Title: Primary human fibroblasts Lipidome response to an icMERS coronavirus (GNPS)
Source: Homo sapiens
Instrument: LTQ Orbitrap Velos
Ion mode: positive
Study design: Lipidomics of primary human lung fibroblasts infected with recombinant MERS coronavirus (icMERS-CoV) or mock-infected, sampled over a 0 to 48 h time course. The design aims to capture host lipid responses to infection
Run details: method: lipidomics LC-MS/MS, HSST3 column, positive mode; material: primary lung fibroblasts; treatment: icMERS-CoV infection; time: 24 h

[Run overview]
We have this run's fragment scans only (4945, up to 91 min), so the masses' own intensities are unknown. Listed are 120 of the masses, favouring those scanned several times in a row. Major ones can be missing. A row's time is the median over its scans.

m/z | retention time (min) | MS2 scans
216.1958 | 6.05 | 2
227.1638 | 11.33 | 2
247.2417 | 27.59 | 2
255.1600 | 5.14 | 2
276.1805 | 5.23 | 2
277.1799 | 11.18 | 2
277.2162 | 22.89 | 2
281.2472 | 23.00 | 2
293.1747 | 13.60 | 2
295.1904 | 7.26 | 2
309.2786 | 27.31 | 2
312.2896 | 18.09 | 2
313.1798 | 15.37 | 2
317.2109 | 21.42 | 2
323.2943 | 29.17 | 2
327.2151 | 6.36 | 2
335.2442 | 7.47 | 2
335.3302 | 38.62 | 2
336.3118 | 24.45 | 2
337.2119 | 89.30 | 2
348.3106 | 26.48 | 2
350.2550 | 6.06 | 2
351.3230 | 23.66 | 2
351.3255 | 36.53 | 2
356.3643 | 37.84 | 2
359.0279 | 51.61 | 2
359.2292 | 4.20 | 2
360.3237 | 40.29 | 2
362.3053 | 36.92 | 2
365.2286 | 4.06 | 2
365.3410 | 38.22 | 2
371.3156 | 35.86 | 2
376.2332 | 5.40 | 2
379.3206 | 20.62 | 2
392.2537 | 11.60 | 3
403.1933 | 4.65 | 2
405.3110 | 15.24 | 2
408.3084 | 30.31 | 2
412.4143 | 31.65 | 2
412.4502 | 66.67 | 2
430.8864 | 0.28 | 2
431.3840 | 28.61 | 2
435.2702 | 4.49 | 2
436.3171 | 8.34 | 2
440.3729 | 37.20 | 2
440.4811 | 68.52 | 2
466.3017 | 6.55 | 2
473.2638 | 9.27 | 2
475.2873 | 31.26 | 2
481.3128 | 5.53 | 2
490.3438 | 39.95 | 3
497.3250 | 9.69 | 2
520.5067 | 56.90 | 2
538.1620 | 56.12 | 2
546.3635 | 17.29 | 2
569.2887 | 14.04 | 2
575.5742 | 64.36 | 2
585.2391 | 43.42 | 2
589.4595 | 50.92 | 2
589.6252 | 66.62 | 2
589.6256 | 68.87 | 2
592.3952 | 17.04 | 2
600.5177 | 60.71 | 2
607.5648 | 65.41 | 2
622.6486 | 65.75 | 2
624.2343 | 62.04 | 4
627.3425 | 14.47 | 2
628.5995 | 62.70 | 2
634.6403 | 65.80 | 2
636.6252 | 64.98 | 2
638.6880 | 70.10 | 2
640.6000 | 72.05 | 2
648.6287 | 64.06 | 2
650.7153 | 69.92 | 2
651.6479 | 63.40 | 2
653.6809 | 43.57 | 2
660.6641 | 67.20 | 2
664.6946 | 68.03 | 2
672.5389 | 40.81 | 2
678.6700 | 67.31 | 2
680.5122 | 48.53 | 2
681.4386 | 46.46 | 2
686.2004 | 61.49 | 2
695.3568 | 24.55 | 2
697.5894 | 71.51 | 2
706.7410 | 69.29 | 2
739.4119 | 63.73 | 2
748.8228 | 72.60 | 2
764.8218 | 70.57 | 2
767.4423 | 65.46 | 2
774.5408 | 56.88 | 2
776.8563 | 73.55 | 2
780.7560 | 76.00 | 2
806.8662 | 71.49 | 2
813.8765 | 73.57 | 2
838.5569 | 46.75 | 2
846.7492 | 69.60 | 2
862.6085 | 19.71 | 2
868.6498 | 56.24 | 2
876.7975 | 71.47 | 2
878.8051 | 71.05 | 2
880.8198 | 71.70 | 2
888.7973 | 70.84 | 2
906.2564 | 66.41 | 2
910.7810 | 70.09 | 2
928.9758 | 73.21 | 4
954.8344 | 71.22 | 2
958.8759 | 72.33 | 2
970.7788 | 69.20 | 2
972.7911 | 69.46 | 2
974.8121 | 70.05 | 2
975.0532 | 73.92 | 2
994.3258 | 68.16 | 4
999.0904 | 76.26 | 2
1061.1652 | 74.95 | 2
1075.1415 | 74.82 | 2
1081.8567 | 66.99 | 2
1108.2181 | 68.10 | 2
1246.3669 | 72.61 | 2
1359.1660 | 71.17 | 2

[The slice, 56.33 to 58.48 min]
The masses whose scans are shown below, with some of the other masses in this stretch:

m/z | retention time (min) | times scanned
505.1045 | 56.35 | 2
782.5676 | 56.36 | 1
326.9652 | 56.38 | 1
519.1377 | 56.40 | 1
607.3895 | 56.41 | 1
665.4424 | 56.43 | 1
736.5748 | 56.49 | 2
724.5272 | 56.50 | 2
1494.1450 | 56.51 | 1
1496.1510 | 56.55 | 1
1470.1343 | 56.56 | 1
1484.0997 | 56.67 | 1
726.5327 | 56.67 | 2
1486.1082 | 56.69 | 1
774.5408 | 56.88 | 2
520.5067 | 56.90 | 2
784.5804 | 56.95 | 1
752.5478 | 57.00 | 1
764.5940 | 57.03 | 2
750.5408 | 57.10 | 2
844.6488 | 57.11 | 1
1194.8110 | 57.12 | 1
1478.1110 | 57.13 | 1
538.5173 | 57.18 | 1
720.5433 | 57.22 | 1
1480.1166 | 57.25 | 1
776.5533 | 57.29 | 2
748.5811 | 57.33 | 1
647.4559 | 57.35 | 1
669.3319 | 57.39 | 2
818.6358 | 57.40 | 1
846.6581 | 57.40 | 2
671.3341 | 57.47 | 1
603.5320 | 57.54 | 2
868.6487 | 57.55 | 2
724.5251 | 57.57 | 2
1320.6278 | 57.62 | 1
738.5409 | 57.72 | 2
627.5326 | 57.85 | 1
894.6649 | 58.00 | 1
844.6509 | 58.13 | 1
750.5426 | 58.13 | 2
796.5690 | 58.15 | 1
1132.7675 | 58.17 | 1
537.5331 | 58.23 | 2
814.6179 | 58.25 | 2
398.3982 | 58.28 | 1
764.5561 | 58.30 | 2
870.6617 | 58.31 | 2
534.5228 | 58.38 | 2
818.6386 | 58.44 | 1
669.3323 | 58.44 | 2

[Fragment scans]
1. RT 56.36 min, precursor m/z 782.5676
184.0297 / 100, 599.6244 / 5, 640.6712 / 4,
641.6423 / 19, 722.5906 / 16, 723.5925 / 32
Probably PC 36:4, C44H80NO8P, as [M+H]+.

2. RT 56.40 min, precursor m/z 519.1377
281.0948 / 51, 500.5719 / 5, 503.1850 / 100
Likely siloxane background ion. A better scan would help confirm this.

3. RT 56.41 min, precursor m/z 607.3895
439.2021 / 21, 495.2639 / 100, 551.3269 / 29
Likely formula C38H55O4P ([M+H]+, ion C38H56O4P+). Class: Organic phosphoric acids and derivatives.
Fragment ions: 439.2021 C26H32O4P+ | 495.2639 C30H40O4P+ | 551.3269 C34H48O4P+ (loss of C4H8)
Ranked candidates for C38H55O4P [M+H]+: CC(C)(C)c1ccc(OP(=O)(Oc2ccc(C(C)(C)C)cc2C(C)(C)C)Oc2ccc(C(C)(C)C)cc2C(C)(C)C)cc1 (in silico) (0.16) | (2-tert-butylphenyl) bis(2,4-ditert-butylphenyl) phosphate, CC(C)(C)c1ccc(OP(=O)(Oc2ccccc2C(C)(C)C)Oc2ccc(C(C)(C)C)cc2C(C)(C)C)c(C(C)(C)C)c1 (0.04) | other (0.80)

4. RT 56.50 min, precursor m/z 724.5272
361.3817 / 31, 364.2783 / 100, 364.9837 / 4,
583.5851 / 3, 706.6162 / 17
Ion formula C41H75NO7P+; adduct and structure open. Class: Glycerophospholipids. A better scan would help confirm this.
Fragment ions: 361.3817 C26H49+

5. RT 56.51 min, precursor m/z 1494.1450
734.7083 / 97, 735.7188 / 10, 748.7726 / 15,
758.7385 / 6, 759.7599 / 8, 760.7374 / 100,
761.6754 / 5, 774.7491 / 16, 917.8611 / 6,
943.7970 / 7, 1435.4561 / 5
Tentative composition C80H164N2NaO16P2+. This ion alone may not settle the call. Much of the strong signal is not assigned to this ion.

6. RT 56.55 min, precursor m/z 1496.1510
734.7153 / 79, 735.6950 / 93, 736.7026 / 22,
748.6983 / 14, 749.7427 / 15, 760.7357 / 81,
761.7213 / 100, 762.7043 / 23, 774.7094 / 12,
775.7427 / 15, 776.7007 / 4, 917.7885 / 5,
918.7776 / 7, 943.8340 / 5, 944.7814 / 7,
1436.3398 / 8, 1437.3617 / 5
Tentative composition C82H165N2O16P2+. This ion alone may not settle the call. Much of the strong signal is not assigned to this ion.

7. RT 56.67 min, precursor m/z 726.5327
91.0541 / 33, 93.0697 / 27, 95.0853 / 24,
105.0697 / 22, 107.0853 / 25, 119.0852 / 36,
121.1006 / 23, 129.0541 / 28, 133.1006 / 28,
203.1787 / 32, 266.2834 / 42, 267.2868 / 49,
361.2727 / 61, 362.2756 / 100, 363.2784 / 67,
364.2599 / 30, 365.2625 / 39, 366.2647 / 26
Tentative composition C41H75NO7P+. What was isolated is the M+2 isotope of that ion.

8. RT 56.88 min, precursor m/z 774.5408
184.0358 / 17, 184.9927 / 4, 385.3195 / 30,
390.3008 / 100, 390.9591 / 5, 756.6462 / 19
Ion formula C45H77NO7P+; adduct and structure open. Class: Glycerophospholipids. A better scan would help confirm this.
Fragment ions: 184.0358 C4H11NO5P+ | 390.3008 C24H40NO3+

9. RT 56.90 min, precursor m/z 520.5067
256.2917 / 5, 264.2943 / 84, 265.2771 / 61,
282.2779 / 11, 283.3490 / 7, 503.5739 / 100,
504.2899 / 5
Ion formula C34H66NO2+; adduct and structure open. A better scan would help confirm this. Much of the strong signal is not assigned to this ion.

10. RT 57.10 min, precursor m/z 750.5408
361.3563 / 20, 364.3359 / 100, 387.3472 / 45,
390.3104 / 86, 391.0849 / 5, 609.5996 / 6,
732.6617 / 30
Ion formula C43H77NO7P+; adduct and structure open. Class: Glycerophospholipids. A better scan would help confirm this.
Fragment ions: 387.3472 C23H47O4+ | 390.3104 C21H45NO3P+

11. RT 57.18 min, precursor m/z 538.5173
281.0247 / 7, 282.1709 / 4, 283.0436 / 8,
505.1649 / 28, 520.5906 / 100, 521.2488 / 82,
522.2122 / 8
Tentative composition C34H68NO3+. A better scan would help confirm this. Much of the strong signal is not assigned to this ion.

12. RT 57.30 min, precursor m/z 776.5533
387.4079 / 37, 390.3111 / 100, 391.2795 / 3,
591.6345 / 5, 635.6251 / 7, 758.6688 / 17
Ion formula C45H79NO7P+; adduct and structure open. Class: Glycerophospholipids. A better scan would help confirm this.
Fragment ions: 390.3111 C21H45NO3P+

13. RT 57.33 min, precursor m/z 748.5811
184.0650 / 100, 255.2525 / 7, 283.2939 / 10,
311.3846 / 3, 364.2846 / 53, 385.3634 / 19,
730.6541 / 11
Tentative composition C41H83NO8P+. Class: Glycerophospholipids. A better scan would help confirm this.
Fragment ions: 364.2846 C22H38NO3+ | 385.3634 C24H49O3+

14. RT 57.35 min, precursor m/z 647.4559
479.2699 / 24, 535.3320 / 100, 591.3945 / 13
[M+H]+ of C42H63O3P; probably Irgafos 168, CC(C)(C)c1ccc(OP(Oc2ccc(C(C)(C)C)cc2C(C)(C)C)Oc2ccc(C(C)(C)C)cc2C(C)(C)C)c(C(C)(C)C)c1 or a near isomer. Class: Benzene and substituted derivatives.
Fragment ions: 479.2699 C30H40O3P+ | 535.3320 C34H48O3P+ | 591.3945 C38H56O3P+ (loss of C4H8)
Ranked candidates for C42H63O3P [M+H]+: Irgafos 168, CC(C)(C)c1ccc(OP(Oc2ccc(C(C)(C)C)cc2C(C)(C)C)Oc2ccc(C(C)(C)C)cc2C(C)(C)C)c(C(C)(C)C)c1 (0.41) | other (0.59)

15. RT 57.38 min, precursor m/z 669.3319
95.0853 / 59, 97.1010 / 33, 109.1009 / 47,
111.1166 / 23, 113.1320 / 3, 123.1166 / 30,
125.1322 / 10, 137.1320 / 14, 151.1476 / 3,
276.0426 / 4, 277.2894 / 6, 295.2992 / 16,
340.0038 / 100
Small ions: 137.1320 C10H17+, 125.1322 C9H17+, 123.1166 C9H15+, 111.1166 C8H15+, 109.1009 C8H13+, 97.1010 C7H13+, 95.0853 C7H11+.

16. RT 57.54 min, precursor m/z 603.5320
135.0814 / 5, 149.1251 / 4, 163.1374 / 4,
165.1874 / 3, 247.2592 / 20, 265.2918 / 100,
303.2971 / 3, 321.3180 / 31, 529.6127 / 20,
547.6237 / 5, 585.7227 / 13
Tentative composition C39H71O4+.

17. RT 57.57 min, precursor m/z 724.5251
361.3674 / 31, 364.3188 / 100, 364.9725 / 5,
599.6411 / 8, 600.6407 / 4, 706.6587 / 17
Ion formula C41H75NO7P+; adduct and structure open. Class: Glycerophospholipids. A better scan would help confirm this.
Fragment ions: 364.3188 C23H42NO2+

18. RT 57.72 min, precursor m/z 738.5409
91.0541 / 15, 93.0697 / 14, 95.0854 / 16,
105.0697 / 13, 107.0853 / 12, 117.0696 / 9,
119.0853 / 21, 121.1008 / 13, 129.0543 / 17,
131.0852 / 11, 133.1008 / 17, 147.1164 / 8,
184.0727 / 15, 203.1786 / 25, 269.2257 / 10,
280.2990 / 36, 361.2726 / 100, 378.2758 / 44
Ion formula C42H77NO7P+; adduct and structure open. Class: Glycerophospholipids.
Fragment ions: 91.0541 C7H7+ | 93.0697 C7H9+ | 95.0854 C7H11+ | 105.0697 C8H9+ | 107.0853 C8H11+ | 117.0696 C9H9+ | 119.0853 C9H11+ | 121.1008 C9H13+ | 129.0543 C6H9O3+ | 131.0852 C10H11+ | 133.1008 C10H13+ | 147.1164 C11H15+ | 184.0727 C5H15NO4P+ | 203.1786 C15H23+ | 269.2257 C20H29+ | 280.2990 C19H38N+ | 361.2726 C23H37O3+

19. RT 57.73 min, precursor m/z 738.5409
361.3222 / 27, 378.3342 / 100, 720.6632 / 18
Ion formula C42H77NO7P+; adduct and structure open. Class: Glycerophospholipids. A better scan would help confirm this.
Fragment ions: 378.3342 C24H44NO2+

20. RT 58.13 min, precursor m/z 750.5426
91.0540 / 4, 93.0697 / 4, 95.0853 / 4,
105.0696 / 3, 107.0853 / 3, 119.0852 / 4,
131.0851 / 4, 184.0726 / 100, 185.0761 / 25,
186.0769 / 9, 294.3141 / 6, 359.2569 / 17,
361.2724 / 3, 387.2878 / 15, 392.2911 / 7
Tentative composition C43H77NO7P+. Class: Glycerophospholipids.
Fragment ions: 93.0697 C7H9+ | 95.0853 C7H11+ | 119.0852 C9H11+ | 131.0851 C10H11+ | 184.0726 C5H15NO4P+ | 294.3141 C20H40N+ | 359.2569 C23H35O3+ | 387.2878 C25H39O3+

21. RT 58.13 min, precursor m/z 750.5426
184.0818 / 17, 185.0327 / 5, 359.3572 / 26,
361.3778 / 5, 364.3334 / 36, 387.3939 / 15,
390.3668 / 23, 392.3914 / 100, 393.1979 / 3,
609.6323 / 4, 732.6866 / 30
Tentative composition C43H77NO7P+. A better scan would help confirm this.

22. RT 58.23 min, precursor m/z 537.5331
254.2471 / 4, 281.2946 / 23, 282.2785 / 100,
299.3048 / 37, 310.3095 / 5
Likely formula C34H68N2O2 ([M+H]+, ion C34H69N2O2+). Class: Fatty Acyls.
Fragment ions: 254.2471 C16H32NO+ | 281.2946 C18H37N2+ | 282.2785 C18H36NO+ | 299.3048 C18H39N2O+ | 310.3095 C20H40NO+

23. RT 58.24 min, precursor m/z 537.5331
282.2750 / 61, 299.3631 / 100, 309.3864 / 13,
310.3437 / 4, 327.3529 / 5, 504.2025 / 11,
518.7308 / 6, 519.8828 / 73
Ion formula C34H69N2O2+; adduct and structure open. A better scan would help confirm this. Much of the strong signal is not assigned to this ion.

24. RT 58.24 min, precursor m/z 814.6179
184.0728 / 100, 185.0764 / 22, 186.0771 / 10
Probably PC 38:3, C46H86NO8P, as [M+H]+. What was isolated is the M+2 isotope of that ion.

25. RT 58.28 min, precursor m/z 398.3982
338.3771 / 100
Likely formula C25H51NO2 ([M+H]+, ion C25H52NO2+).
Fragment ions: 338.3771 C23H48N+ (loss of C2H4O2)

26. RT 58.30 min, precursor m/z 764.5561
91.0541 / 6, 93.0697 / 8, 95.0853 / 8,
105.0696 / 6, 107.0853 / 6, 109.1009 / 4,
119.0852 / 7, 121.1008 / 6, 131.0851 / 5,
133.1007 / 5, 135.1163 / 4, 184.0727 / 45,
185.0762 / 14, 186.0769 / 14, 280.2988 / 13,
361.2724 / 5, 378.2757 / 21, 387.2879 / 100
Ion formula C44H79NO7P+; adduct and structure open. Class: Glycerophospholipids.
Fragment ions: 91.0541 C7H7+ | 93.0697 C7H9+ | 95.0853 C7H11+ | 105.0696 C8H9+ | 107.0853 C8H11+ | 109.1009 C8H13+ | 119.0852 C9H11+ | 121.1008 C9H13+ | 131.0851 C10H11+ | 133.1007 C10H13+ | 184.0727 C5H15NO4P+ | 280.2988 C19H38N+ | 361.2724 C23H37O3+ | 387.2879 C25H39O3+

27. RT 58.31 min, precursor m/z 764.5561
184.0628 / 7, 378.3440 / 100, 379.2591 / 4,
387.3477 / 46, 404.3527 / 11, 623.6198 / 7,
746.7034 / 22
Ion formula C44H79NO7P+; adduct and structure open. A better scan would help confirm this.

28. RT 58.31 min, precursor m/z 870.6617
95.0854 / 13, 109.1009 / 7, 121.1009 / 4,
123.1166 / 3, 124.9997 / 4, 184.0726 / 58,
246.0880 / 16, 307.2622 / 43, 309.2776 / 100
Small ions: 109.1009 C8H13+, 95.0854 C7H11+.

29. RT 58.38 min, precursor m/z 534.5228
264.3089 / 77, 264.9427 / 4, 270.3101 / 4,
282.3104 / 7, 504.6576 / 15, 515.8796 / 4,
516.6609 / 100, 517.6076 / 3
Ion formula C35H68NO2+; adduct and structure open. A better scan would help confirm this. Much of the strong signal is not assigned to this ion.

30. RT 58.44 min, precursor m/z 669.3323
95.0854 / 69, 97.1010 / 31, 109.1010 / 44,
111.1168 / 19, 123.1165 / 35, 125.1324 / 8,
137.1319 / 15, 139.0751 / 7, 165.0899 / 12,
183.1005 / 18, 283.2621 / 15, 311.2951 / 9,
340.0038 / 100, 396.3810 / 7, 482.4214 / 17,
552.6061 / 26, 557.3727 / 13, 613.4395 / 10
Small ions: 137.1319 C10H17+, 125.1324 C9H17+, 123.1165 C9H15+, 111.1168 C8H15+, 109.1010 C8H13+, 97.1010 C7H13+, 95.0854 C7H11+.

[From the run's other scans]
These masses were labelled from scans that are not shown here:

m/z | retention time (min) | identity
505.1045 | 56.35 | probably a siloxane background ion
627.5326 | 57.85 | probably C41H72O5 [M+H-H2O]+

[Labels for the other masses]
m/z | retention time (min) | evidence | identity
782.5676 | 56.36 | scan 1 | likely PC 36:4, C44H80NO8P [M+H]+
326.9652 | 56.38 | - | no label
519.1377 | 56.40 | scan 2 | probably a siloxane background ion
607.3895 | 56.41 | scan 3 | probably C38H55O4P [M+H]+
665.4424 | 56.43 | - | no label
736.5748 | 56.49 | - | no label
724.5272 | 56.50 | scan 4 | probably C41H75NO7P+
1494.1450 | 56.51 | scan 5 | tentatively C80H164N2NaO16P2+ (the spectrum may be mixed)
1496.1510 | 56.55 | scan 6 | tentatively C82H165N2O16P2+ (the spectrum may be mixed)
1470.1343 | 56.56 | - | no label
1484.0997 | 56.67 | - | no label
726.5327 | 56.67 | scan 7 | perhaps an isotope peak of C41H75NO7P+
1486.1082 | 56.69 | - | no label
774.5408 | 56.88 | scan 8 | probably C45H77NO7P+
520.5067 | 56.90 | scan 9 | probably C34H66NO2+ (the spectrum may be mixed)
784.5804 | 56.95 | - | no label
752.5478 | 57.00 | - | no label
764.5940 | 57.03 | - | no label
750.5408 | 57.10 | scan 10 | probably C43H77NO7P+
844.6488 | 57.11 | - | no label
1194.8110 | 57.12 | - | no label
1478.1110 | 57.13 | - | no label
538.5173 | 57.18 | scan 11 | tentatively C34H68NO3+ (the spectrum may be mixed)
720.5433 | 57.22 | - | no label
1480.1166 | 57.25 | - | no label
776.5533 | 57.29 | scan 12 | probably C45H79NO7P+
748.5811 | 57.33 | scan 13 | tentatively C41H83NO8P+
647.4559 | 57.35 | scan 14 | likely Irgafos 168 or an isomer, C42H63O3P [M+H]+, usually a lab contaminant
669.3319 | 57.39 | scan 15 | no label
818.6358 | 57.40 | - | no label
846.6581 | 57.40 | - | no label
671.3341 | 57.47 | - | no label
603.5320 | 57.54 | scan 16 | tentatively C39H71O4+
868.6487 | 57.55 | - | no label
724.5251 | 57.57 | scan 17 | probably C41H75NO7P+
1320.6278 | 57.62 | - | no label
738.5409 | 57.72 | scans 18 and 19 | C42H77NO7P+
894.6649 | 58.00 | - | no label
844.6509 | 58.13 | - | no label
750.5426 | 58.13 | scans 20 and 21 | tentatively C43H77NO7P+
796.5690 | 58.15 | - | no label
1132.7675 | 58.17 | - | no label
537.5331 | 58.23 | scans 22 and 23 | probably C34H68N2O2 [M+H]+
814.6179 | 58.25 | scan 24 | perhaps an isotope peak of C46H87NO8P+
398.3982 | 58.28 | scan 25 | probably C25H51NO2 [M+H]+
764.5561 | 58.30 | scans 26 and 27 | C44H79NO7P+
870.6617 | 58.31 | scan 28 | no label
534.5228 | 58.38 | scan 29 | probably C35H68NO2+ (the spectrum may be mixed)
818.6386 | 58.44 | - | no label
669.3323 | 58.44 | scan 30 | no label